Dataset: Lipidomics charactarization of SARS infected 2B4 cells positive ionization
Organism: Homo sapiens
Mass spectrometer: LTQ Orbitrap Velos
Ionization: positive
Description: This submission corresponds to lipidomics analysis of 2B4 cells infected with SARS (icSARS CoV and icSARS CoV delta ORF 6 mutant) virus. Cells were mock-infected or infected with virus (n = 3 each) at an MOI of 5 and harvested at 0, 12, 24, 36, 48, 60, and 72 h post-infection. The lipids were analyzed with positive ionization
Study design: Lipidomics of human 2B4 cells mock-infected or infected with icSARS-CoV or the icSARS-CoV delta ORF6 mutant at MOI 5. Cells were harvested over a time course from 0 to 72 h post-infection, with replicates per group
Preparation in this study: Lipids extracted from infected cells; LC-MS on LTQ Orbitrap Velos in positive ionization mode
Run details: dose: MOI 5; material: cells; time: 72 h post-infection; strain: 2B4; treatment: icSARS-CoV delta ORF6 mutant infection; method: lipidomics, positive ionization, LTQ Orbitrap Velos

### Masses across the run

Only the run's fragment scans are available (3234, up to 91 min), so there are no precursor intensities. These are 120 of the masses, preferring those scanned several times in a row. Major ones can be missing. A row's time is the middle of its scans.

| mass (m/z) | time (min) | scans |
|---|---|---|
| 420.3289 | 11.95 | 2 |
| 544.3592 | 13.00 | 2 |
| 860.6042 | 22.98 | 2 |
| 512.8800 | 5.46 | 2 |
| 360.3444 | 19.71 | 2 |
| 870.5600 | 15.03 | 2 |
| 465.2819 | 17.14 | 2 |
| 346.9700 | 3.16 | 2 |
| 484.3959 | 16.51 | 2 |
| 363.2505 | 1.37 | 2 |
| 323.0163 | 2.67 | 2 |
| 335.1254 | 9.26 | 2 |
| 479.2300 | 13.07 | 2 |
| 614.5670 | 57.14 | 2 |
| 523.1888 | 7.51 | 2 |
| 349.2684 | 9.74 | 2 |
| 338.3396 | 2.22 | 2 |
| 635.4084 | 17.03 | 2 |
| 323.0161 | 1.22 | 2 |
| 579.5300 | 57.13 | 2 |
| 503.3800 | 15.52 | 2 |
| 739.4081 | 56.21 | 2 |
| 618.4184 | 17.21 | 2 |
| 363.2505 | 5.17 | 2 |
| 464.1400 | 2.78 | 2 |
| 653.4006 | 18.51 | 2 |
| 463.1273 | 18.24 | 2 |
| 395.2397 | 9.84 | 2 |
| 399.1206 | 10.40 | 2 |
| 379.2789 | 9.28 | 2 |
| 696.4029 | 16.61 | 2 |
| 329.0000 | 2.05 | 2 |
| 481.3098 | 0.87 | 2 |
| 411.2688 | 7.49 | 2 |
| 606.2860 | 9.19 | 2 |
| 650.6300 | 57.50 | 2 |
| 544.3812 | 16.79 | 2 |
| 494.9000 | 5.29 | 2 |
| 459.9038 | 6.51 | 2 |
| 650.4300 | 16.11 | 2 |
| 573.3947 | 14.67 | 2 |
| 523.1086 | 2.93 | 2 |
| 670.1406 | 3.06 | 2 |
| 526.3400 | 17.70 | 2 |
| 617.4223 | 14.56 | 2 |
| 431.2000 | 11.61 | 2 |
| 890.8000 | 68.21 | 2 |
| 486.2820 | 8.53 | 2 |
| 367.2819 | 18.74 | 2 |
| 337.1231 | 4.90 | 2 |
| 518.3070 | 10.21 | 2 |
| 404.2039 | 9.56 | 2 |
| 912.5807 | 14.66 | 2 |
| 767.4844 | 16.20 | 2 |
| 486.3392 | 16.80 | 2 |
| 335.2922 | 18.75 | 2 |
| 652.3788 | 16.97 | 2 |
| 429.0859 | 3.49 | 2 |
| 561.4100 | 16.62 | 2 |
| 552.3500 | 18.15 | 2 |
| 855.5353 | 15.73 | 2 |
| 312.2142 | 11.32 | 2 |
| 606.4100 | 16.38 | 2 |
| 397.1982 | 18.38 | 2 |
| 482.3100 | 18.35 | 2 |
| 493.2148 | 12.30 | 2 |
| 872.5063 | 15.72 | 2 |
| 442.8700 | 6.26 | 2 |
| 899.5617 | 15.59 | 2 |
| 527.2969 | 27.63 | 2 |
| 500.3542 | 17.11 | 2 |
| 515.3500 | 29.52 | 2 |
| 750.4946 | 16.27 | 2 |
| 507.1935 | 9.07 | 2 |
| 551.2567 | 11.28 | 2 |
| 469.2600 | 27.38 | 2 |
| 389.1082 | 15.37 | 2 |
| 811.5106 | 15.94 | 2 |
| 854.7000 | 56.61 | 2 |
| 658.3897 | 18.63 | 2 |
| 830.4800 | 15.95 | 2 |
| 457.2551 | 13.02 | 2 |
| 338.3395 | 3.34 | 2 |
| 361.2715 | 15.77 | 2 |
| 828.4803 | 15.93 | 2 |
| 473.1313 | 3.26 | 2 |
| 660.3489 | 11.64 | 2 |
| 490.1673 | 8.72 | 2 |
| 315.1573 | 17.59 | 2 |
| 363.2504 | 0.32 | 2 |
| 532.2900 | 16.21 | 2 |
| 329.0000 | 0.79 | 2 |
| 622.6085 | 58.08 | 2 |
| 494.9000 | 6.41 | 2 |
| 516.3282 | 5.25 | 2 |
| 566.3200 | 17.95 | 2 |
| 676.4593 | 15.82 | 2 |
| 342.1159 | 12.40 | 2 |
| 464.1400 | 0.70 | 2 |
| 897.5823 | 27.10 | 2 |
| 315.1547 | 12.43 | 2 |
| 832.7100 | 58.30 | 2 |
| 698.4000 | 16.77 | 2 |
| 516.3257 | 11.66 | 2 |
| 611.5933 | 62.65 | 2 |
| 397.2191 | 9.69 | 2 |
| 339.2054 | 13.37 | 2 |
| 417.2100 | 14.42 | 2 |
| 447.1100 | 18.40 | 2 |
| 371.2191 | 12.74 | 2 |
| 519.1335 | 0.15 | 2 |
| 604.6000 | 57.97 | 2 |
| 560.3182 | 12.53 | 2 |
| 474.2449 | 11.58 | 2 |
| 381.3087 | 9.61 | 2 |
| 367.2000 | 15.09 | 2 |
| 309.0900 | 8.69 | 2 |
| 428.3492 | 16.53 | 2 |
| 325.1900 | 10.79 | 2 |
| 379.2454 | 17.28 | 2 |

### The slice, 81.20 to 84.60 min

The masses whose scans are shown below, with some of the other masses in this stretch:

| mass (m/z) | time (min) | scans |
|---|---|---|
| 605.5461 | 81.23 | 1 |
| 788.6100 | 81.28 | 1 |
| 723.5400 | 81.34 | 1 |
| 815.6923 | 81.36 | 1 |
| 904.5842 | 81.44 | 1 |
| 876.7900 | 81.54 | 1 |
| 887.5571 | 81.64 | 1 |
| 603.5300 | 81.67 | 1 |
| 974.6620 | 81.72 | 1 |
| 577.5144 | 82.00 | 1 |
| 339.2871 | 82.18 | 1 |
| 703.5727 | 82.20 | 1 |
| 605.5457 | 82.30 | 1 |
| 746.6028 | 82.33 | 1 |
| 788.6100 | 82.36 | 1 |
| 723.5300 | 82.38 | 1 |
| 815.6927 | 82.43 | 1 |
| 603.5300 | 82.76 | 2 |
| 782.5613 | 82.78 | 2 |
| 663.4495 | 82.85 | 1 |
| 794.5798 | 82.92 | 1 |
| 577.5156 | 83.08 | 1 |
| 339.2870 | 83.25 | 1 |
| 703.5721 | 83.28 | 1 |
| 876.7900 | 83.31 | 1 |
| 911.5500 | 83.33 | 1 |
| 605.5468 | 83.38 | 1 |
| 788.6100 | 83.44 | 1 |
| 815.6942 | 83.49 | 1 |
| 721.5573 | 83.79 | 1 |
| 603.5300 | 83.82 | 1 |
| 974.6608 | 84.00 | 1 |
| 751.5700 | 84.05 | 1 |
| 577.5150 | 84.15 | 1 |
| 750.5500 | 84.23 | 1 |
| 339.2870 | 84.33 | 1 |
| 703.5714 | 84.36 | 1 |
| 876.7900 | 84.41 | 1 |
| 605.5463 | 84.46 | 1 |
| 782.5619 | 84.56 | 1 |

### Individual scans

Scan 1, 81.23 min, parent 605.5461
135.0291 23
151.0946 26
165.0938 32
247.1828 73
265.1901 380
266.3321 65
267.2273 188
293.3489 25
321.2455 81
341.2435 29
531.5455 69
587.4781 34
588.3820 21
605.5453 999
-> The ion is C39H73O4+. This scan alone may not settle the call.

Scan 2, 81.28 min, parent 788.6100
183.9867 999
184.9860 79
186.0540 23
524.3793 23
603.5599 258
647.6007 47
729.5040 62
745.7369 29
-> Ion formula probably C44H87NO8P+. This scan alone may not settle the call.

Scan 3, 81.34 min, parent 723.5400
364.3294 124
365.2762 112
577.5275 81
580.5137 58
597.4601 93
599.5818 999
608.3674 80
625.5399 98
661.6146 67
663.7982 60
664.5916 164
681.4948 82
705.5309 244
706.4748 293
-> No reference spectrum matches. Tentative formulas, best first: C41H76N2O6P+, score 0.10. Losses from the precursor: H2O to 705.5309.

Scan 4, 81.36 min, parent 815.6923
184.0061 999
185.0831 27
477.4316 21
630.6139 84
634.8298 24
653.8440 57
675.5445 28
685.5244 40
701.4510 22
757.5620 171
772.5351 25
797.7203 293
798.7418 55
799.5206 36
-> Ion formula probably C47H96N2O6P+. This scan alone may not settle the call.

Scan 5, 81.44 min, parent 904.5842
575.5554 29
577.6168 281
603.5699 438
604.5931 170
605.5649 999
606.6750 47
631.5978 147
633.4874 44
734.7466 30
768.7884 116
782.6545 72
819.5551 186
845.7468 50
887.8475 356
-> Ion formula probably C47H87NO13P+.
Peaks: 603.5699 C40H75O3+

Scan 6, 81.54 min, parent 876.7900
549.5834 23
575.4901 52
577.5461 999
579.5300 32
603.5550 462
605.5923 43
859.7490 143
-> Ion formula probably C55H106NO6+. This scan alone may not settle the call.
Peaks: 603.5550 C36H75O6+

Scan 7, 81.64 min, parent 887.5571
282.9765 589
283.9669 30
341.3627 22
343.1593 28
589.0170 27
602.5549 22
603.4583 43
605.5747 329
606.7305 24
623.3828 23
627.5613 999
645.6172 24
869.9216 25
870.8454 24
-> Likely the lipid PI 38:4 (C47H83O13P, [M+H]+). This scan alone may not settle the call.
Peaks: 603.4583 C37H63O6+

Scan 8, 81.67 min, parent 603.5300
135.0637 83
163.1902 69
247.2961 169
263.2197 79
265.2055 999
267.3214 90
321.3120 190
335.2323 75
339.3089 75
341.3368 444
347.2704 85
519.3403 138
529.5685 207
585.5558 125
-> The ion is C39H71O4+. This scan alone may not settle the call.

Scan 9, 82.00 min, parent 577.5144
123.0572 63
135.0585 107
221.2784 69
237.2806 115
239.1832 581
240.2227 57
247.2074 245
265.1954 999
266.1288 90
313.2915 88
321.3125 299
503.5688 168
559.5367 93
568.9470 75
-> C37H69O4+; most likely C37H70O5 as [M+H-H2O]+. No structure assigned. This scan alone may not settle the call.
Peaks: 247.2074 C17H27O+ | 265.1954 C20H25+ | 321.3125 C22H41O+

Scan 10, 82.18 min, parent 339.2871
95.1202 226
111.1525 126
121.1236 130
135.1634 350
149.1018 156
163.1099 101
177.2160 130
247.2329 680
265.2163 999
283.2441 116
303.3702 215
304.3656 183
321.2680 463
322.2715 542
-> The ion is C21H39O3+. This scan alone may not settle the call. Some main peaks are unassigned, so the spectrum may be mixed.

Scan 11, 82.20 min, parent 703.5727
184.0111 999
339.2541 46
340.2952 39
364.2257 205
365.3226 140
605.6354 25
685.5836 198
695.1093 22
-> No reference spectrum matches. Tentative formulas, best first: C39H80N2O6P+, score 0.09.

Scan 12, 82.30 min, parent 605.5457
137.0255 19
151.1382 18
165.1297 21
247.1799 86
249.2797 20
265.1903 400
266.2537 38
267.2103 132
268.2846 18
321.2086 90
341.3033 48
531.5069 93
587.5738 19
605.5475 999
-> The ion is C39H73O4+. This scan alone may not settle the call.

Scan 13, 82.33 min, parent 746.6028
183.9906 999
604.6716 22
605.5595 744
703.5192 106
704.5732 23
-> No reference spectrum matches. Tentative formulas, best first: C42H85NO7P+, score 0.40.

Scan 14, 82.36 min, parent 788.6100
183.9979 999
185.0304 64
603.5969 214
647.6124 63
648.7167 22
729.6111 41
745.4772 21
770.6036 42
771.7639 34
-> Tentatively the lipid PC 36:1 (C44H86NO8P, [M+H]+). This scan alone may not settle the call.
Peaks: 183.9979 C3H7NO6P+ | 647.6124 C39H84O4P+ | 729.6111 C43H86O6P+ loss of CHNO2 | 770.6036 C44H85NO7P+ loss of H2O

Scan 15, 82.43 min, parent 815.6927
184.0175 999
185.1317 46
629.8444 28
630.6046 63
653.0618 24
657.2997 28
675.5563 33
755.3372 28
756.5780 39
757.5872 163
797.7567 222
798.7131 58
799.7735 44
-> Ion formula probably C47H96N2O6P+.

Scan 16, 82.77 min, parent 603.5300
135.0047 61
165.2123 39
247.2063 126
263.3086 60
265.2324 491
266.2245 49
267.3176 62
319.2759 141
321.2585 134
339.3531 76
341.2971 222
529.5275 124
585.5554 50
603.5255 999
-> The ion is C39H71O4+. This scan alone may not settle the call.

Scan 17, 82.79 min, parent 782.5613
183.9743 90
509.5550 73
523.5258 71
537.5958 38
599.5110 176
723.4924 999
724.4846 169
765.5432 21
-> Ion formula probably C42H82NNaO8P+.
Peaks: 523.5258 C38H67+ | 723.4924 C39H73NaO8P+ loss of C3H9N | 724.4846 C38H72NNaO8P+ loss of C4H10

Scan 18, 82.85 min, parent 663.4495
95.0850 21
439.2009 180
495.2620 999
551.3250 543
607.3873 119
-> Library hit: Tris(2,4-di-tert-butylphenyl)phosphate; C42H63O4P; [M+H]+; CC(C)(C)c1ccc(OP(=O)(Oc2ccc(C(C)(C)C)cc2C(C)(C)C)Oc2ccc(C(C)(C)C)cc2C(C)(C)C)c(C(C)(C)C)c1. Class: Organic acids and derivatives > Organic phosphoric acids and derivatives.
Peaks: 439.2009 C26H32O4P+ | 495.2620 C30H40O4P+ | 551.3250 C34H48O4P+ | 607.3873 C38H56O4P+ loss of C4H8

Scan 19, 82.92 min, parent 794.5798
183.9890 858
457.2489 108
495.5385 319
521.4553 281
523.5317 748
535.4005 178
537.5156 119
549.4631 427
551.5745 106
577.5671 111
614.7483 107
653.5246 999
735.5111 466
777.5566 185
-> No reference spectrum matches. Formula: undetermined. Losses from the precursor: NH3 to 777.5566, C3H9N to 735.5111.

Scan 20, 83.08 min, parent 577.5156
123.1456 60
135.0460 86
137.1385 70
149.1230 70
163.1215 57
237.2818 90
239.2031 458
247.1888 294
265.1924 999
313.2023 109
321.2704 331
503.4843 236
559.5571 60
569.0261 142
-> Ion formula probably C37H69O4+.
Peaks: 247.1888 C13H27O4+ | 265.1924 C20H25+ | 503.4843 C34H63O2+ loss of C3H6O2

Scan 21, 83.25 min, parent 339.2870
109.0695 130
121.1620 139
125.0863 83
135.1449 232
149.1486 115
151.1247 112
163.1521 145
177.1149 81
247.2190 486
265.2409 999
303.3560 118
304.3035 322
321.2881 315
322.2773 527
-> Ion formula probably C21H39O3+. This scan alone may not settle the call. Some main peaks are unassigned, so the spectrum may be mixed.

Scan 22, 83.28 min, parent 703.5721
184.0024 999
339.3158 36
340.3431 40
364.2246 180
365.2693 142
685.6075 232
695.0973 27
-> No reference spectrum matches. Tentative formulas, best first: C39H80N2O6P+, score 0.16.

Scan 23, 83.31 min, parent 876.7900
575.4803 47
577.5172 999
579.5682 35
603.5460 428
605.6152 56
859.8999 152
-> Ion formula probably C55H106NO6+. This scan alone may not settle the call.
Peaks: 577.5172 C37H69O4+ | 605.6152 C41H81O2+

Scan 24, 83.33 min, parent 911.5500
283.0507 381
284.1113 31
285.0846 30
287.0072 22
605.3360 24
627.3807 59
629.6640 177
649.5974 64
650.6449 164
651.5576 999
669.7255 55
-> Likely the lipid PI 38:3 (C47H85O13P, [M+Na]+). This scan alone may not settle the call.

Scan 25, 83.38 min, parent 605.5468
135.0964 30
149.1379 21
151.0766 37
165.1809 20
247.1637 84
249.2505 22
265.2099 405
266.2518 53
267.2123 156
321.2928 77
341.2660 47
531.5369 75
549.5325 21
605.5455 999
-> Ion formula probably C39H73O4+. This scan alone may not settle the call.

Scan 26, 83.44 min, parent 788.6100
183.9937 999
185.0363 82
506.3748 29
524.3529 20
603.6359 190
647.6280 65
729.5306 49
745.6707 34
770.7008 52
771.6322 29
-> Tentatively the lipid PC 36:1 (C44H86NO8P, [M+H]+). This scan alone may not settle the call.
Peaks: 603.6359 C42H83O+

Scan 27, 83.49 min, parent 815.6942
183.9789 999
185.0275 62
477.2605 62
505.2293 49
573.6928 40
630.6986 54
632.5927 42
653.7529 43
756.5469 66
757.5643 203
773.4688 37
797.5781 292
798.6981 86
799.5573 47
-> Ion formula probably C47H96N2O6P+. This scan alone may not settle the call.

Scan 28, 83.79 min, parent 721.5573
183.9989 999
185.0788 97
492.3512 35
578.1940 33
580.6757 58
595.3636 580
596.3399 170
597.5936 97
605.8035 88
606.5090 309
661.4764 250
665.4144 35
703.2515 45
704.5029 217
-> Ion formula probably C42H78N2O5P+. This scan alone may not settle the call. Some main peaks are unassigned, so the spectrum may be mixed.

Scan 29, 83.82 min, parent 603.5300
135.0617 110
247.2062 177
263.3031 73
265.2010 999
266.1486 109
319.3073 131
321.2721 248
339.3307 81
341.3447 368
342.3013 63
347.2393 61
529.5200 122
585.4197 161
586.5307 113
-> The ion is C39H71O4+. This scan alone may not settle the call.

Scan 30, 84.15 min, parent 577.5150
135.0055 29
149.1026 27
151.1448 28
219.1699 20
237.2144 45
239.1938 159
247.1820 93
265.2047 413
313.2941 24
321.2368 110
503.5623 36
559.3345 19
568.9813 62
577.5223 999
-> Ion formula probably C37H69O4+. This scan alone may not settle the call.

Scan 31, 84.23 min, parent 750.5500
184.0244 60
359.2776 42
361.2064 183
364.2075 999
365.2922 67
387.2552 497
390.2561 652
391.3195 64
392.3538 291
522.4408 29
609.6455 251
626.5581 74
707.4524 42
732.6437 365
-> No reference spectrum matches. Tentative formulas, best first: C43H76NO9+, score 0.11.

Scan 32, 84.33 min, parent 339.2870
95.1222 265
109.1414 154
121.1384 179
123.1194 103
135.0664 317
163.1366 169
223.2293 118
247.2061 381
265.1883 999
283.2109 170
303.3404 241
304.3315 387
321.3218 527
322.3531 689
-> Ion formula probably C21H39O3+. This scan alone may not settle the call. Some main peaks are unassigned, so the spectrum may be mixed.

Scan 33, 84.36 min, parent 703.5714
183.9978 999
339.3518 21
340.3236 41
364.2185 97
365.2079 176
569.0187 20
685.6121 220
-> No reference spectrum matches. Tentative formulas, best first: C39H80N2O6P+, score 0.17.

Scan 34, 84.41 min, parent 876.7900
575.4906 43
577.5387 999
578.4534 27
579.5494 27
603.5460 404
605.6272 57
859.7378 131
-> Ion formula probably C55H106NO6+. This scan alone may not settle the call.
Peaks: 605.6272 C41H81O2+

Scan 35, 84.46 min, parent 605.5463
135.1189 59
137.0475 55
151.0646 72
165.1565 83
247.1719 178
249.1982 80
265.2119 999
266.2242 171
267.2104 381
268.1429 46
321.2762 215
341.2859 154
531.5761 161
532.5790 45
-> The ion is C39H73O4+. This scan alone may not settle the call.

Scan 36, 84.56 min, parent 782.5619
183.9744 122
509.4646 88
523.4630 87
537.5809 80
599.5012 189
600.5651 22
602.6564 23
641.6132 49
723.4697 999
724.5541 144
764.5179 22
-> Ion formula probably C44H81NO8P+. This scan alone may not settle the call. Some main peaks are unassigned, so the spectrum may be mixed.

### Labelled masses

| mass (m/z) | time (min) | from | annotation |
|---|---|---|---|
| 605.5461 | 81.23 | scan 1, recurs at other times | probably C39H73O4+ (perhaps background, or a peak's tail) |
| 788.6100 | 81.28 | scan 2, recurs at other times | tentatively C44H87NO8P+ (perhaps background, or a peak's tail) |
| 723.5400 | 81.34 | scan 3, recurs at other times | unlabelled (perhaps background, or a peak's tail) |
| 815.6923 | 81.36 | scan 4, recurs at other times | tentatively C47H96N2O6P+ (perhaps background, or a peak's tail) |
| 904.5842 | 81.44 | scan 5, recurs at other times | tentatively C47H87NO13P+ (perhaps background, or a peak's tail) |
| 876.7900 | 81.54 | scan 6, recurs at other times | tentatively C55H106NO6+ (perhaps background, or a peak's tail) |
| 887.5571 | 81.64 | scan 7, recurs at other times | likely PI 38:4, C47H83O13P [M+H]+ (perhaps background, or a peak's tail) |
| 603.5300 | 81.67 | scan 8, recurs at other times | probably C39H71O4+ (perhaps background, or a peak's tail) |
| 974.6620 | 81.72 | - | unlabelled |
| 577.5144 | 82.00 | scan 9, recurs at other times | probably C37H70O5 [M+H-H2O]+ (perhaps background, or a peak's tail) |
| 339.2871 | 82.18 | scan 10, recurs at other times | probably C21H39O3+ (the spectrum may be mixed) (perhaps background, or a peak's tail) |
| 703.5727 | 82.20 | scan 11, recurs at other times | unlabelled (perhaps background, or a peak's tail) |
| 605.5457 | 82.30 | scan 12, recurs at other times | probably C39H73O4+ (perhaps background, or a peak's tail) |
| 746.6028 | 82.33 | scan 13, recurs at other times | unlabelled (perhaps background, or a peak's tail) |
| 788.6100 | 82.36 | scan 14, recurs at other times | tentatively PC 36:1, C44H86NO8P [M+H]+ (perhaps background, or a peak's tail) |
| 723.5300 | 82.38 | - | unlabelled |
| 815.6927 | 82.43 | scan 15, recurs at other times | tentatively C47H96N2O6P+ (perhaps background, or a peak's tail) |
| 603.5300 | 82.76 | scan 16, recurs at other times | probably C39H71O4+ (perhaps background, or a peak's tail) |
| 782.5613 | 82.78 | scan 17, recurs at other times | tentatively C42H82NNaO8P+ (perhaps background, or a peak's tail) |
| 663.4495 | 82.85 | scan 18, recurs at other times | putatively Tris(2,4-di-tert-butylphenyl)phosphate, C42H63O4P [M+H]+, usually a lab contaminant (perhaps background, or a peak's tail) |
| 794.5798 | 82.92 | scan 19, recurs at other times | unlabelled (perhaps background, or a peak's tail) |
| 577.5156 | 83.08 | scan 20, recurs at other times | tentatively C37H69O4+ (perhaps background, or a peak's tail) |
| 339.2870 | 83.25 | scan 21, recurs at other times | tentatively C21H39O3+ (the spectrum may be mixed) (perhaps background, or a peak's tail) |
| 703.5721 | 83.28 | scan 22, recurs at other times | unlabelled (perhaps background, or a peak's tail) |
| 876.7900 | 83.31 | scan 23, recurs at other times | tentatively C55H106NO6+ (perhaps background, or a peak's tail) |
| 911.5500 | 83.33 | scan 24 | likely PI 38:3, C47H85O13P [M+Na]+ |
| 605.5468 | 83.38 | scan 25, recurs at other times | tentatively C39H73O4+ (perhaps background, or a peak's tail) |
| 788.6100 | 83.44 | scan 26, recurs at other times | tentatively PC 36:1, C44H86NO8P [M+H]+ (perhaps background, or a peak's tail) |
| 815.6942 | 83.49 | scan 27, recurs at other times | tentatively C47H96N2O6P+ (perhaps background, or a peak's tail) |
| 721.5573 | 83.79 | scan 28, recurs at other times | tentatively C42H78N2O5P+ (the spectrum may be mixed) (perhaps background, or a peak's tail) |
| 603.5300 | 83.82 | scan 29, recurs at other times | probably C39H71O4+ (perhaps background, or a peak's tail) |
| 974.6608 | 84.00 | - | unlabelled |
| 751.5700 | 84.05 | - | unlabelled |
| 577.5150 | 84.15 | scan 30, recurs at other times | tentatively C37H69O4+ (perhaps background, or a peak's tail) |
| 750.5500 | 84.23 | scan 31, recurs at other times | unlabelled (perhaps background, or a peak's tail) |
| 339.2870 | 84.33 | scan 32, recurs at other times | tentatively C21H39O3+ (the spectrum may be mixed) (perhaps background, or a peak's tail) |
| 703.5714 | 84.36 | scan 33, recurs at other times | unlabelled (perhaps background, or a peak's tail) |
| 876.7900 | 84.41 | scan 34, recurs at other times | tentatively C55H106NO6+ (perhaps background, or a peak's tail) |
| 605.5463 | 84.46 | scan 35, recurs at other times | probably C39H73O4+ (perhaps background, or a peak's tail) |
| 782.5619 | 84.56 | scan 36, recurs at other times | tentatively C44H81NO8P+ (the spectrum may be mixed) (perhaps background, or a peak's tail) |